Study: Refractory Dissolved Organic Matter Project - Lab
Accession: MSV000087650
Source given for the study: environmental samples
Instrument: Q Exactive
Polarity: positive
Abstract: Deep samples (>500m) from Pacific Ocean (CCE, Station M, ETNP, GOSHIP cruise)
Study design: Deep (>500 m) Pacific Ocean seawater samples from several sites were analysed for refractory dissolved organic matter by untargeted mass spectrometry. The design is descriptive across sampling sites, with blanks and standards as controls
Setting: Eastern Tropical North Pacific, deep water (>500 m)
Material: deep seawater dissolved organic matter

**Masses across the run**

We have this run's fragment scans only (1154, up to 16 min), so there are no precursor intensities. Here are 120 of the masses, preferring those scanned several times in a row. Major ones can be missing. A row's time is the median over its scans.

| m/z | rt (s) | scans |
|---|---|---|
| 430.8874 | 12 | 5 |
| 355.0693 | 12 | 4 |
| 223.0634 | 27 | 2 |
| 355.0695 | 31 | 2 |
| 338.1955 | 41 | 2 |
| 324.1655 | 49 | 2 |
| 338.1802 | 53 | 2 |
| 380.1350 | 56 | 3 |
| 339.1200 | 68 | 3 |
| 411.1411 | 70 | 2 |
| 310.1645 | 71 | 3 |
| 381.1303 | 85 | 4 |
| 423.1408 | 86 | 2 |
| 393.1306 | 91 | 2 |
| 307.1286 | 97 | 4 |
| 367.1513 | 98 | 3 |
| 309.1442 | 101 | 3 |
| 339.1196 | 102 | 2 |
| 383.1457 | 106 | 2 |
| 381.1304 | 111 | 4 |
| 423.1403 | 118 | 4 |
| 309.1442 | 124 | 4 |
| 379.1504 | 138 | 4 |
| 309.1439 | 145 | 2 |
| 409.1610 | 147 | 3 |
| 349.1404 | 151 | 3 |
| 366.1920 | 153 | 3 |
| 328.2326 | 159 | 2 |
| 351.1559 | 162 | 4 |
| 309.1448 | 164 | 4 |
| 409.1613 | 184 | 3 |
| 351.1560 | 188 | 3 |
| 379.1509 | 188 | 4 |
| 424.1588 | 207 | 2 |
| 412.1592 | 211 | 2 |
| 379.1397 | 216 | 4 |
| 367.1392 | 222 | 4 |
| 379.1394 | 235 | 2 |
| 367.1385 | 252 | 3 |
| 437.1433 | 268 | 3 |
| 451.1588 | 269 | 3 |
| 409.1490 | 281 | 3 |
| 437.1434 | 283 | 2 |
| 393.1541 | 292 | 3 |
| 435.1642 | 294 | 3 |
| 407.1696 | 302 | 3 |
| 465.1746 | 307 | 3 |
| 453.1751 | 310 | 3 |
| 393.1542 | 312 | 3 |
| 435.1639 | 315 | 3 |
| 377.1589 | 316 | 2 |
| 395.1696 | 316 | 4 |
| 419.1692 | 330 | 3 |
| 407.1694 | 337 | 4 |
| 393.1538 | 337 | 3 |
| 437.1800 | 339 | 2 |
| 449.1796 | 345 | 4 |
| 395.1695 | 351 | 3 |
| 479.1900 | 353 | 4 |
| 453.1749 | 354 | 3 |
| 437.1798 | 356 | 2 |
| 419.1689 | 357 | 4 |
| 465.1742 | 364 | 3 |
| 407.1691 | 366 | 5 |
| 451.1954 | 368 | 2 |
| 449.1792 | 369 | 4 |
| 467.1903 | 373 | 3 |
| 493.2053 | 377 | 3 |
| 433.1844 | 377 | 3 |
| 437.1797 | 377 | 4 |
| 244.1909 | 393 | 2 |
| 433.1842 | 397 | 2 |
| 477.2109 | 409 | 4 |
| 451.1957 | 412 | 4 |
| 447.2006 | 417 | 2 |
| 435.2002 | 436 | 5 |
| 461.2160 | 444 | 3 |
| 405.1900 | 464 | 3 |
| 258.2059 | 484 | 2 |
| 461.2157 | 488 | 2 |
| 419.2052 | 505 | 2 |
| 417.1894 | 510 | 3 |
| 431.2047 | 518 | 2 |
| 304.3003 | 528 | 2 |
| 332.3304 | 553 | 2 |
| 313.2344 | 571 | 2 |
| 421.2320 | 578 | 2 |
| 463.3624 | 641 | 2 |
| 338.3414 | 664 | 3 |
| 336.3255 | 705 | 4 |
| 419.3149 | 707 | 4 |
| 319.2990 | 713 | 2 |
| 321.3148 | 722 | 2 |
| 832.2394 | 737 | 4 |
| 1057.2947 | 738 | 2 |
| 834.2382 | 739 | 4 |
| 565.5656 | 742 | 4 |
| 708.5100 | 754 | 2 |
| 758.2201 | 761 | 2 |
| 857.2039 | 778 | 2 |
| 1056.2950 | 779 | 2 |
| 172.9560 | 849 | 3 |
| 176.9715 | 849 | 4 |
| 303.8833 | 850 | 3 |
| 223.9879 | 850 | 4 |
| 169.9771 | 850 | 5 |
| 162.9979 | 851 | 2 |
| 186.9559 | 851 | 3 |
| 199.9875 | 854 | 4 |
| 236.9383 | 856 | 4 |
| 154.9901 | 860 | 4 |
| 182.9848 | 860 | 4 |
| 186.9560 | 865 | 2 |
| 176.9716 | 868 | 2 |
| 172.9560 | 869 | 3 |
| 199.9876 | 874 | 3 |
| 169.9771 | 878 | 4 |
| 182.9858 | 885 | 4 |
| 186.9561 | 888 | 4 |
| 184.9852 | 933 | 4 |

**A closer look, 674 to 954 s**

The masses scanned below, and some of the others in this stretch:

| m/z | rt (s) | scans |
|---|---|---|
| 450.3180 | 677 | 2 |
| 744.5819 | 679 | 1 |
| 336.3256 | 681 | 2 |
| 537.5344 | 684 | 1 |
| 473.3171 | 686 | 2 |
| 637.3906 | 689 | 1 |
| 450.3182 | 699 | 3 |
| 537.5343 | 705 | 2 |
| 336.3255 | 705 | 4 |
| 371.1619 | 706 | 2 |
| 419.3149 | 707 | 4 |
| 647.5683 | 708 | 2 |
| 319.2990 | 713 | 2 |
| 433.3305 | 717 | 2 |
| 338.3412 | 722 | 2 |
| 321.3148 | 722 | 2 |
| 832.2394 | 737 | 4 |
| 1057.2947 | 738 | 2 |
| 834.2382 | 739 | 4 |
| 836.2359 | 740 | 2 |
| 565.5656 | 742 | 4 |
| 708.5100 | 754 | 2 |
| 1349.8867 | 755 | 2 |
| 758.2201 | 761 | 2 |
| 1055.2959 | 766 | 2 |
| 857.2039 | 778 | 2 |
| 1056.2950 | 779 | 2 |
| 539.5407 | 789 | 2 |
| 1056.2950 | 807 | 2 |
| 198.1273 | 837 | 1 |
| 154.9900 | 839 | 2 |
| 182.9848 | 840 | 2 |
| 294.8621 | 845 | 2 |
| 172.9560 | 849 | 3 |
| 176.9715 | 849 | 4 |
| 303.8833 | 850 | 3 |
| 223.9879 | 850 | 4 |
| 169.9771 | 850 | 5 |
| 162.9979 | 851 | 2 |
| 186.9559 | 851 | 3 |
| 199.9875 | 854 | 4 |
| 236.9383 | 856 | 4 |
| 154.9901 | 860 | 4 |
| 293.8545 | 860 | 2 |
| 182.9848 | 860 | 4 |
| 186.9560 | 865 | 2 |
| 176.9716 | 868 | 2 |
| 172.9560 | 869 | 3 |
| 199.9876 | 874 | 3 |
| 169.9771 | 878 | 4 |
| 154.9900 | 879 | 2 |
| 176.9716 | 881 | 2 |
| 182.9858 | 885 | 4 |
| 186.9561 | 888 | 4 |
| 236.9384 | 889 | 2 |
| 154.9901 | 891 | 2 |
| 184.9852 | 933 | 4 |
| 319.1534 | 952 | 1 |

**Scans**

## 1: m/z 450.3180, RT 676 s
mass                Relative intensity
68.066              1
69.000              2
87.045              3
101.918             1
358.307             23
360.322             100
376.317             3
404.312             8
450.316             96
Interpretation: Formula candidates: C24H45NNaO5+, score 0.11. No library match.

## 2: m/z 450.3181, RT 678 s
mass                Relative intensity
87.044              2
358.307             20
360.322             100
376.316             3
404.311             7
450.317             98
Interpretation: Formula candidates: C24H45NNaO5+, score 0.14. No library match.

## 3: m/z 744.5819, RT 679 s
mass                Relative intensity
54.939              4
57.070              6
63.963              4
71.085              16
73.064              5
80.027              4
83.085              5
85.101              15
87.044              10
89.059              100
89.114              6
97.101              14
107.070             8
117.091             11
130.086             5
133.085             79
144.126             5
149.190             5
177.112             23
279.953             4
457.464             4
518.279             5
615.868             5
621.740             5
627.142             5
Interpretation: Ion C38H82NO12+, likely [M+NH4]+ of C38H78O12; structure open.
Assigned peaks: m/z 57.070 C4H9+; m/z 71.085 C5H11+; m/z 73.064 C4H9O+; m/z 83.085 C6H11+; m/z 85.101 C6H13+; m/z 87.044 C4H7O2+; m/z 89.059 C4H9O2+; m/z 97.101 C7H13+; m/z 107.070 C4H11O3+; m/z 117.091 C6H13O2+; m/z 133.085 C6H13O3+; m/z 177.112 C8H17O4+
Ranked candidates for C38H78O12 [M+NH4]+: CCCCCCCCCCCCCCCCOCCOCCOCCOCCOCCOCCOCCOCCOCCOCCOCCO: 0.44; not listed: 0.56

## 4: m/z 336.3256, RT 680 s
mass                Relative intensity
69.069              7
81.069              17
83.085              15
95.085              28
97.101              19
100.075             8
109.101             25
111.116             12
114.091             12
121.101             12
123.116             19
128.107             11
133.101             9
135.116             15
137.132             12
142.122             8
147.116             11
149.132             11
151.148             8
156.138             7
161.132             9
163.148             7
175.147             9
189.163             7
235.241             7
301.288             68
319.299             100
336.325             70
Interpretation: Tentatively the lipid FA 22:2 amide (C22H41NO, [M+H]+).
Assigned peaks: m/z 69.069 C5H9+; m/z 81.069 C6H9+; m/z 83.085 C6H11+; m/z 95.085 C7H11+; m/z 97.101 C7H13+; m/z 100.075 C5H10NO+; m/z 109.101 C8H13+; m/z 111.116 C8H15+; m/z 114.091 C6H12NO+; m/z 121.101 C9H13+; m/z 123.116 C9H15+; m/z 128.107 C7H14NO+; m/z 133.101 C10H13+; m/z 135.116 C10H15+; m/z 137.132 C10H17+; m/z 142.122 C8H16NO+; m/z 147.116 C11H15+; m/z 149.132 C11H17+; m/z 151.148 C11H19+; m/z 156.138 C9H18NO+; m/z 161.132 C12H17+; m/z 163.148 C12H19+; m/z 175.147 C13H19+; m/z 235.241 C17H31+; m/z 301.288 C22H37+ (loss of H2O + NH3); m/z 319.299 C22H39O+ (loss of NH3); m/z 336.325 precursor

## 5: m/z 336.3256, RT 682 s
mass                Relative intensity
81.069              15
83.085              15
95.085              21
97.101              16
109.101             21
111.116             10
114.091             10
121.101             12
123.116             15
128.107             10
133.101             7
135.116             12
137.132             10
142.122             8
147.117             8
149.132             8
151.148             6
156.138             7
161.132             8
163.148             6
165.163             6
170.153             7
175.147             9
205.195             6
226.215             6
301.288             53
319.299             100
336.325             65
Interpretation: Ion formula C22H42NO+; adduct and structure open.
Assigned peaks: m/z 81.069 C6H9+; m/z 83.085 C6H11+; m/z 95.085 C7H11+; m/z 97.101 C7H13+; m/z 109.101 C8H13+; m/z 111.116 C8H15+; m/z 114.091 C6H12NO+; m/z 121.101 C9H13+; m/z 123.116 C9H15+; m/z 128.107 C7H14NO+; m/z 133.101 C10H13+; m/z 135.116 C10H15+; m/z 137.132 C10H17+; m/z 142.122 C8H16NO+; m/z 147.117 C11H15+; m/z 149.132 C11H17+; m/z 151.148 C11H19+; m/z 156.138 C9H18NO+; m/z 161.132 C12H17+; m/z 163.148 C12H19+; m/z 165.163 C12H21+; m/z 170.153 C10H20NO+; m/z 175.147 C13H19+; m/z 205.195 C15H25+; m/z 226.215 C14H28NO+; m/z 301.288 C22H37+ (loss of H2O + NH3); m/z 319.299 C22H39O+ (loss of NH3); m/z 336.325 precursor

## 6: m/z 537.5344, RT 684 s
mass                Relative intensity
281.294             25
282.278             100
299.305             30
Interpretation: [M+H]+ of C34H68N2O2; probably N-[2-(hexadecanoylamino)ethyl]hexadecanamide, CCCCCCCCCCCCCCCC(=O)NCCNC(=O)CCCCCCCCCCCCCCC or a near isomer. Likely class: Fatty Acyls.
Assigned peaks: m/z 281.294 C18H37N2+; m/z 282.278 C18H36NO+; m/z 299.305 C18H39N2O+

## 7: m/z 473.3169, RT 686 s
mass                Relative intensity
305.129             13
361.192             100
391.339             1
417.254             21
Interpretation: Best ion formula, uncertain: C29H46O3P+. Likely class: Benzene and substituted derivatives.
Assigned peaks: m/z 305.129 C17H22O3P+; m/z 361.192 C21H30O3P+; m/z 417.254 C25H38O3P+ (loss of C4H8)

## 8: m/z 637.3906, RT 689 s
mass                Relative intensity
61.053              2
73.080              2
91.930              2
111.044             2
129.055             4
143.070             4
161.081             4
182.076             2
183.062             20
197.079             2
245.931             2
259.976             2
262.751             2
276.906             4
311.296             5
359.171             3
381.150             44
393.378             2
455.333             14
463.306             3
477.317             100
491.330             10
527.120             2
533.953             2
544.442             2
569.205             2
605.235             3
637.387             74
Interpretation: Tentatively CCCCCCCCCCCCCCCC(=O)OCC(COC(=O)CCCCC(=O)OC)OC(=O)CCCCC(=O)OC or a related isomer (C33H58O10, [M+Na]+). Likely class: Glycerolipids.
Assigned peaks: m/z 161.081 C7H13O4+; m/z 183.062 C7H12NaO4+; m/z 381.150 C17H26NaO8+; m/z 477.317 C26H46NaO6+; m/z 637.387 precursor

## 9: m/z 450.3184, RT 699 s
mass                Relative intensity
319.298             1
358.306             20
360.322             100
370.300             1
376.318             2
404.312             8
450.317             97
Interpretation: Formula candidates: C24H45NNaO5+, score 0.17. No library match.

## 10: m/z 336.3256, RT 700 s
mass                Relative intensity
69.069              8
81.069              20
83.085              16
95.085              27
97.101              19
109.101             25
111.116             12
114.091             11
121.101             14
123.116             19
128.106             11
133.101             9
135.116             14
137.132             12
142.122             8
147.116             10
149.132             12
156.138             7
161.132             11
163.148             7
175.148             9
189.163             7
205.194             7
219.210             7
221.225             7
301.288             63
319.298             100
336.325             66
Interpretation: Tentatively the lipid FA 22:2 amide (C22H41NO, [M+H]+).
Assigned peaks: m/z 69.069 C5H9+; m/z 81.069 C6H9+; m/z 83.085 C6H11+; m/z 95.085 C7H11+; m/z 97.101 C7H13+; m/z 109.101 C8H13+; m/z 111.116 C8H15+; m/z 114.091 C6H12NO+; m/z 121.101 C9H13+; m/z 123.116 C9H15+; m/z 128.106 C7H14NO+; m/z 133.101 C10H13+; m/z 135.116 C10H15+; m/z 137.132 C10H17+; m/z 142.122 C8H16NO+; m/z 147.116 C11H15+; m/z 149.132 C11H17+; m/z 156.138 C9H18NO+; m/z 161.132 C12H17+; m/z 163.148 C12H19+; m/z 175.148 C13H19+; m/z 205.194 C15H25+; m/z 219.210 C16H27+; m/z 221.225 C16H29+; m/z 301.288 C22H37+ (loss of H2O + NH3); m/z 319.298 C22H39O+ (loss of NH3); m/z 336.325 precursor

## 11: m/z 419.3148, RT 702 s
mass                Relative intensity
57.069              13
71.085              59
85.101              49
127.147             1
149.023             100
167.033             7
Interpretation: C26H43O4+ fits the precursor's mass; [M+H]+ of C26H42O4. Structure not assigned.
Assigned peaks: m/z 57.069 C4H9+; m/z 71.085 C5H11+; m/z 85.101 C6H13+; m/z 149.023 C8H5O3+; m/z 167.033 C8H7O4+

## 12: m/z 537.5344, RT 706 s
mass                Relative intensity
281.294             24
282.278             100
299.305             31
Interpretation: [M+H]+ of C34H68N2O2; probably N-[2-(hexadecanoylamino)ethyl]hexadecanamide, CCCCCCCCCCCCCCCC(=O)NCCNC(=O)CCCCCCCCCCCCCCC or a near isomer.
Assigned peaks: m/z 281.294 C18H37N2+; m/z 282.278 C18H36NO+; m/z 299.305 C18H39N2O+

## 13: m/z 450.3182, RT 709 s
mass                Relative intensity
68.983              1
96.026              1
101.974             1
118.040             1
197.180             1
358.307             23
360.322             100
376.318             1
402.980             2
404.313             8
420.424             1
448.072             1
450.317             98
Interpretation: Formula candidates: C24H45NNaO5+, score 0.20. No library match.

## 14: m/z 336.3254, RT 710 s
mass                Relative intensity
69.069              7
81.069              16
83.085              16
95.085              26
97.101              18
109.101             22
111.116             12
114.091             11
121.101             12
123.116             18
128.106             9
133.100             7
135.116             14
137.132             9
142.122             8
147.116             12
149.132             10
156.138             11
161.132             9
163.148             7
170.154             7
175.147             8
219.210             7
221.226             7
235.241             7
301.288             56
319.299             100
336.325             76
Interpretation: Ion formula C22H42NO+; adduct and structure open.
Assigned peaks: m/z 69.069 C5H9+; m/z 81.069 C6H9+; m/z 83.085 C6H11+; m/z 95.085 C7H11+; m/z 97.101 C7H13+; m/z 109.101 C8H13+; m/z 111.116 C8H15+; m/z 114.091 C6H12NO+; m/z 121.101 C9H13+; m/z 123.116 C9H15+; m/z 128.106 C7H14NO+; m/z 133.100 C10H13+; m/z 135.116 C10H15+; m/z 137.132 C10H17+; m/z 142.122 C8H16NO+; m/z 147.116 C11H15+; m/z 149.132 C11H17+; m/z 156.138 C9H18NO+; m/z 161.132 C12H17+; m/z 163.148 C12H19+; m/z 170.154 C10H20NO+; m/z 175.147 C13H19+; m/z 219.210 C16H27+; m/z 221.226 C16H29+; m/z 235.241 C17H31+; m/z 301.288 C22H37+ (loss of H2O + NH3); m/z 319.299 C22H39O+ (loss of NH3); m/z 336.325 precursor

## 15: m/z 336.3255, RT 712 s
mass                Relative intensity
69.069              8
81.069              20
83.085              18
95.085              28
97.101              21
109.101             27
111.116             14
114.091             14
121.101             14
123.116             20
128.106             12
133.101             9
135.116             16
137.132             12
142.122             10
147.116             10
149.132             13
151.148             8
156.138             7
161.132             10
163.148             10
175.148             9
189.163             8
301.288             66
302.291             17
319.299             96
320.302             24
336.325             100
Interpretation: Tentatively the lipid FA 22:2 amide (C22H41NO, [M+H]+).
Assigned peaks: m/z 69.069 C5H9+; m/z 81.069 C6H9+; m/z 83.085 C6H11+; m/z 95.085 C7H11+; m/z 97.101 C7H13+; m/z 109.101 C8H13+; m/z 111.116 C8H15+; m/z 114.091 C6H12NO+; m/z 121.101 C9H13+; m/z 123.116 C9H15+; m/z 128.106 C7H14NO+; m/z 133.101 C10H13+; m/z 135.116 C10H15+; m/z 137.132 C10H17+; m/z 142.122 C8H16NO+; m/z 147.116 C11H15+; m/z 149.132 C11H17+; m/z 151.148 C11H19+; m/z 156.138 C9H18NO+; m/z 161.132 C12H17+; m/z 163.148 C12H19+; m/z 175.148 C13H19+; m/z 301.288 C22H37+ (loss of H2O + NH3); m/z 319.299 C22H39O+ (loss of NH3); m/z 336.325 precursor

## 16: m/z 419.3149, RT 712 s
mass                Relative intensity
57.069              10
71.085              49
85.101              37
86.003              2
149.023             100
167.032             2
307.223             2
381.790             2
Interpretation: Best formula C26H42O4 as [M+H]+; not identified further.
Assigned peaks: m/z 57.069 C4H9+; m/z 71.085 C5H11+; m/z 85.101 C6H13+; m/z 149.023 C8H5O3+

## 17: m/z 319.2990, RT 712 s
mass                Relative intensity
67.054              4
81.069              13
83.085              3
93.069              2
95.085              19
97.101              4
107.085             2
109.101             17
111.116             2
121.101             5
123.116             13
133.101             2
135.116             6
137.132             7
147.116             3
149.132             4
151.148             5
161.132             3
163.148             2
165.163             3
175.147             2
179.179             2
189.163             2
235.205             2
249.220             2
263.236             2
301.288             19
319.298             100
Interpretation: Ion formula C22H39O+; adduct and structure open.
Assigned peaks: m/z 67.054 C5H7+; m/z 81.069 C6H9+; m/z 83.085 C6H11+; m/z 93.069 C7H9+; m/z 95.085 C7H11+; m/z 97.101 C7H13+; m/z 107.085 C8H11+; m/z 109.101 C8H13+; m/z 111.116 C8H15+; m/z 121.101 C9H13+; m/z 123.116 C9H15+; m/z 133.101 C10H13+; m/z 135.116 C10H15+; m/z 137.132 C10H17+; m/z 147.116 C11H15+; m/z 149.132 C11H17+; m/z 151.148 C11H19+; m/z 161.132 C12H17+; m/z 163.148 C12H19+; m/z 165.163 C12H21+; m/z 175.147 C13H19+; m/z 179.179 C13H23+; m/z 189.163 C14H21+; m/z 235.205 C16H27O+ (loss of C6H12); m/z 249.220 C17H29O+ (loss of C5H10); m/z 263.236 C18H31O+ (loss of C4H8); m/z 301.288 C22H37+ (loss of H2O); m/z 319.298 precursor

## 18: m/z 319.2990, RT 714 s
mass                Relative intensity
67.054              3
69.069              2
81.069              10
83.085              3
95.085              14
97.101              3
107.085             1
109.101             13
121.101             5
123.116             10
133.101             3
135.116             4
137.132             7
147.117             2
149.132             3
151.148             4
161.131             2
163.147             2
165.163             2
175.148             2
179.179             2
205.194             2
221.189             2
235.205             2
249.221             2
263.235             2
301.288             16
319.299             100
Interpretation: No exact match. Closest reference: FA 18:2 ([M+H-H2O]+ 263.2369), shifted by +56.0626 (+C4H8). That gives C22H39O+. Reads as C4H8 more (longer chain). The scaffold is a hypothesis.
Assigned peaks: m/z 81.069 C6H9+; m/z 83.085 C6H11+; m/z 95.085 C7H11+; m/z 97.101 C7H13+; m/z 107.085 C8H11+; m/z 109.101 C8H13+; m/z 121.101 C9H13+; m/z 123.116 C9H15+; m/z 133.101 C10H13+; m/z 135.116 C10H15+; m/z 137.132 C10H17+; m/z 147.117 C11H15+; m/z 149.132 C11H17+; m/z 151.148 C11H19+; m/z 161.131 C12H17+; m/z 163.147 C12H19+; m/z 165.163 C12H21+; m/z 175.148 C13H19+; m/z 179.179 C13H23+; m/z 205.194 C15H25+; m/z 235.205 C16H27O+ (loss of C6H12); m/z 263.235 C18H31O+ (loss of C4H8); m/z 301.288 C22H37+ (loss of H2O); m/z 319.299 precursor

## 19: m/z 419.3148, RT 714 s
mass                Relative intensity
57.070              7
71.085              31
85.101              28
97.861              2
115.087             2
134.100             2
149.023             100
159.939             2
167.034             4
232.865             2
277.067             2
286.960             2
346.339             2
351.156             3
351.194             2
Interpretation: Formula candidates: C26H43O4+, score 0.90. Top candidate: [M+H]+ of C26H42O4. If C26H43O4+: assigned ions: 167.034 C8H7O4+, 149.023 C8H5O3+, 85.101 C6H13+, 71.085 C5H11+, 57.070 C4H9+. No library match.

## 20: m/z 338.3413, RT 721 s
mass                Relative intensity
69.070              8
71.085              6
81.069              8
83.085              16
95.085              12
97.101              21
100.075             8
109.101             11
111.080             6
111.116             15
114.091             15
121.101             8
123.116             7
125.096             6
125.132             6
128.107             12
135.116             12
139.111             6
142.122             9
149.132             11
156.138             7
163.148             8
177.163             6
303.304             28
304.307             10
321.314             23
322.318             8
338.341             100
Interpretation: Ion C22H44NO+, likely [M+H]+ of C22H43NO; structure open. Likely class: Fatty Acyls.
Assigned peaks: m/z 69.070 C5H9+; m/z 71.085 C5H11+; m/z 81.069 C6H9+; m/z 83.085 C6H11+; m/z 95.085 C7H11+; m/z 97.101 C7H13+; m/z 100.075 C5H10NO+; m/z 109.101 C8H13+; m/z 111.080 C7H11O+; m/z 111.116 C8H15+; m/z 114.091 C6H12NO+; m/z 121.101 C9H13+; m/z 123.116 C9H15+; m/z 125.096 C8H13O+; m/z 125.132 C9H17+; m/z 128.107 C7H14NO+; m/z 135.116 C10H15+; m/z 139.111 C9H15O+; m/z 142.122 C8H16NO+; m/z 149.132 C11H17+; m/z 156.138 C9H18NO+; m/z 163.148 C12H19+; m/z 177.163 C13H21+; m/z 303.304 C22H39+ (loss of H2O + NH3); m/z 321.314 C22H41O+ (loss of NH3); m/z 338.341 precursor

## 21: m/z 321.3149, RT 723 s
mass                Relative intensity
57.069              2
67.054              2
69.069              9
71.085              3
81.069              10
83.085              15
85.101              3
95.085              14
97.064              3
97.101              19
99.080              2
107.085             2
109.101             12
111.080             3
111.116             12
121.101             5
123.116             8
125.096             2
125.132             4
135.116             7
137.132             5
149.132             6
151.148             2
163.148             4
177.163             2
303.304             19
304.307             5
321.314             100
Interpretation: Comes out with scan 20, and the two masses fit one molecule, C22H43NO, as [M+H]+ there and [M+H-NH3]+ here. That would make the ion C22H41O+.
Assigned peaks: m/z 57.069 C4H9+; m/z 67.054 C5H7+; m/z 69.069 C5H9+; m/z 71.085 C5H11+; m/z 81.069 C6H9+; m/z 83.085 C6H11+; m/z 85.101 C6H13+; m/z 95.085 C7H11+; m/z 97.064 C6H9O+; m/z 97.101 C7H13+; m/z 99.080 C6H11O+; m/z 107.085 C8H11+; m/z 109.101 C8H13+; m/z 111.080 C7H11O+; m/z 111.116 C8H15+; m/z 121.101 C9H13+; m/z 123.116 C9H15+; m/z 125.096 C8H13O+; m/z 125.132 C9H17+; m/z 135.116 C10H15+; m/z 137.132 C10H17+; m/z 149.132 C11H17+; m/z 151.148 C11H19+; m/z 163.148 C12H19+; m/z 177.163 C13H21+; m/z 303.304 C22H39+ (loss of H2O); m/z 321.314 precursor

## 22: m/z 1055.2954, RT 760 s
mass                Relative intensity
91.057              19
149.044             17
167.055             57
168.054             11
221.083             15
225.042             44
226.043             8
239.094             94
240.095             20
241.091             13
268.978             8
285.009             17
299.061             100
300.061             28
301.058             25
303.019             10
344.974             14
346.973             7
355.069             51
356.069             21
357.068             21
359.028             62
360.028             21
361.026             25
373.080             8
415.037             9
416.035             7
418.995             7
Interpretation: Reads as siloxane background ion.

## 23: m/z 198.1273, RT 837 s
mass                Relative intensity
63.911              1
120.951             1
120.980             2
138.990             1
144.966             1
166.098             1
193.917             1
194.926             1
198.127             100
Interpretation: Best ion formula, uncertain: C14H16N+.

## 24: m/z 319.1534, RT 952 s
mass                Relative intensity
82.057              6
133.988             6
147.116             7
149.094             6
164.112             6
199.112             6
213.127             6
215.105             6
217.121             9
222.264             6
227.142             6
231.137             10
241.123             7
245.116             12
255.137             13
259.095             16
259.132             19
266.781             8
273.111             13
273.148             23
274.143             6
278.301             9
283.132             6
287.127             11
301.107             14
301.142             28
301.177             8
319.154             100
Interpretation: Ion formula C18H23O5+; adduct and structure open.
Assigned peaks: m/z 147.116 C11H15+; m/z 213.127 C15H17O+; m/z 215.105 C14H15O2+; m/z 217.121 C14H17O2+; m/z 227.142 C16H19O+ (loss of C2H4O4); m/z 231.137 C15H19O2+ (loss of C3H4O3); m/z 245.116 C15H17O3+ (loss of C3H6O2); m/z 255.137 C17H19O2+ (loss of CH2O2 + H2O); m/z 259.095 C15H15O4+ (loss of C3H8O); m/z 259.132 C16H19O3+ (loss of C2H4O2); m/z 273.111 C16H17O4+ (loss of C2H6O); m/z 273.148 C17H21O3+ (loss of CH2O2); m/z 283.132 C18H19O3+ (loss of 2 H2O); m/z 287.127 C17H19O4+ (loss of CH4O); m/z 301.142 C18H21O4+ (loss of H2O); m/z 319.154 precursor

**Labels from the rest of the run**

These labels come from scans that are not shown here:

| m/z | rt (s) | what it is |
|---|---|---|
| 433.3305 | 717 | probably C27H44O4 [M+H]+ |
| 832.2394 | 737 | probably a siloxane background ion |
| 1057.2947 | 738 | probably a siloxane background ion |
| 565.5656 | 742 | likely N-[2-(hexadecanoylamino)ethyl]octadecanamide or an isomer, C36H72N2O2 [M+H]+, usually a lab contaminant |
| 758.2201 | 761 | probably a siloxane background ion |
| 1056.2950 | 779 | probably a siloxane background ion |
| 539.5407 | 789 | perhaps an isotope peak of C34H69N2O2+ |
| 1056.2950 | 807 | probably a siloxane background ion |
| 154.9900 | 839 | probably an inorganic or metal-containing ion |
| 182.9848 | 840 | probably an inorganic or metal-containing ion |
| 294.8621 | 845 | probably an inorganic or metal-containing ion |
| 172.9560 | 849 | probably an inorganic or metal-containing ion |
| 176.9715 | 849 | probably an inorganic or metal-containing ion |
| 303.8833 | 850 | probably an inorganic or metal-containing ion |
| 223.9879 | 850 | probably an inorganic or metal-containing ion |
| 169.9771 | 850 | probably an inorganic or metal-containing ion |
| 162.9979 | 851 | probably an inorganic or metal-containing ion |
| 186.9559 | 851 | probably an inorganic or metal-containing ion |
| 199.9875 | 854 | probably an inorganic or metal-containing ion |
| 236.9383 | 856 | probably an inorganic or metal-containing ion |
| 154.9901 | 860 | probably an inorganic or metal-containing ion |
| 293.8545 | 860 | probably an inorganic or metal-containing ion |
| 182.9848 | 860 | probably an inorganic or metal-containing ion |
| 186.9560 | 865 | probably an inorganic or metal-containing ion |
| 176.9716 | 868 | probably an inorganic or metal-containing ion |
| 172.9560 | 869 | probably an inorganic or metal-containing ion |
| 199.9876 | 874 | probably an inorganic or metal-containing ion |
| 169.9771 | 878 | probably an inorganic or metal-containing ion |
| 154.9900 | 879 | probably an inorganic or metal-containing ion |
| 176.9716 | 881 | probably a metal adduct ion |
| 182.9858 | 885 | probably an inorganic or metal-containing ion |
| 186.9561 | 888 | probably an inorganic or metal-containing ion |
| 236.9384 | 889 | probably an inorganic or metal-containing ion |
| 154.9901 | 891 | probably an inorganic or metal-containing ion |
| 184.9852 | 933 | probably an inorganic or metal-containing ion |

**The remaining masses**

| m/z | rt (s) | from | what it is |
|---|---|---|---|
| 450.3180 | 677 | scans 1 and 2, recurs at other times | unknown (perhaps background, or a peak's tail) |
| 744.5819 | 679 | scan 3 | probably C38H78O12 [M+NH4]+ |
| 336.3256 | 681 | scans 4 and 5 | tentatively FA 22:2 amide, C22H41NO [M+H]+, usually a lab contaminant |
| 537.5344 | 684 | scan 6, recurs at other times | likely N-[2-(hexadecanoylamino)ethyl]hexadecanamide or an isomer, C34H68N2O2 [M+H]+, usually a lab contaminant (perhaps background, or a peak's tail) |
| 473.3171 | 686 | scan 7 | tentatively C29H46O3P+ |
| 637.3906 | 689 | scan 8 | tentatively CCCCCCCCCCCCCCCC(=O)OCC(COC(=O)CCCCC(=O)OC)OC(=O)CCCCC(=O)OC or an isomer, C33H58O10 [M+Na]+ |
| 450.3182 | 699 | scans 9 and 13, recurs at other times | unknown (perhaps background, or a peak's tail) |
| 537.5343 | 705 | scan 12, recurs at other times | likely N-[2-(hexadecanoylamino)ethyl]hexadecanamide or an isomer, C34H68N2O2 [M+H]+, usually a lab contaminant (perhaps background, or a peak's tail) |
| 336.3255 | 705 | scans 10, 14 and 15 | tentatively FA 22:2 amide, C22H41NO [M+H]+, usually a lab contaminant |
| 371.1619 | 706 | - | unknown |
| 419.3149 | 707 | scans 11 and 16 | probably C26H42O4 [M+H]+ |
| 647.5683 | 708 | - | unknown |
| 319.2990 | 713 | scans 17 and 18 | C22H39O+ |
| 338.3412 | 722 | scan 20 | probably C22H43NO [M+H]+ |
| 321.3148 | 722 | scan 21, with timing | probably [M+H-NH3]+ of the molecule that gives 338.3412 (C22H43NO) |
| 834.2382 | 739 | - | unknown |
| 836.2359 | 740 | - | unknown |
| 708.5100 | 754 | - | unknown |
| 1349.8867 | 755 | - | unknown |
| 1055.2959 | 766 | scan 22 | probably a siloxane background ion |
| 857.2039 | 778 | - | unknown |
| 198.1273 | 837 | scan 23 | tentatively C14H16N+ |
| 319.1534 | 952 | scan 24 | C18H23O5+ |

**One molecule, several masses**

- At 722 s, 2 masses probably come from one molecule, C22H43NO: 338.3412 [M+H]+ and 321.3148 [M+H-NH3]+.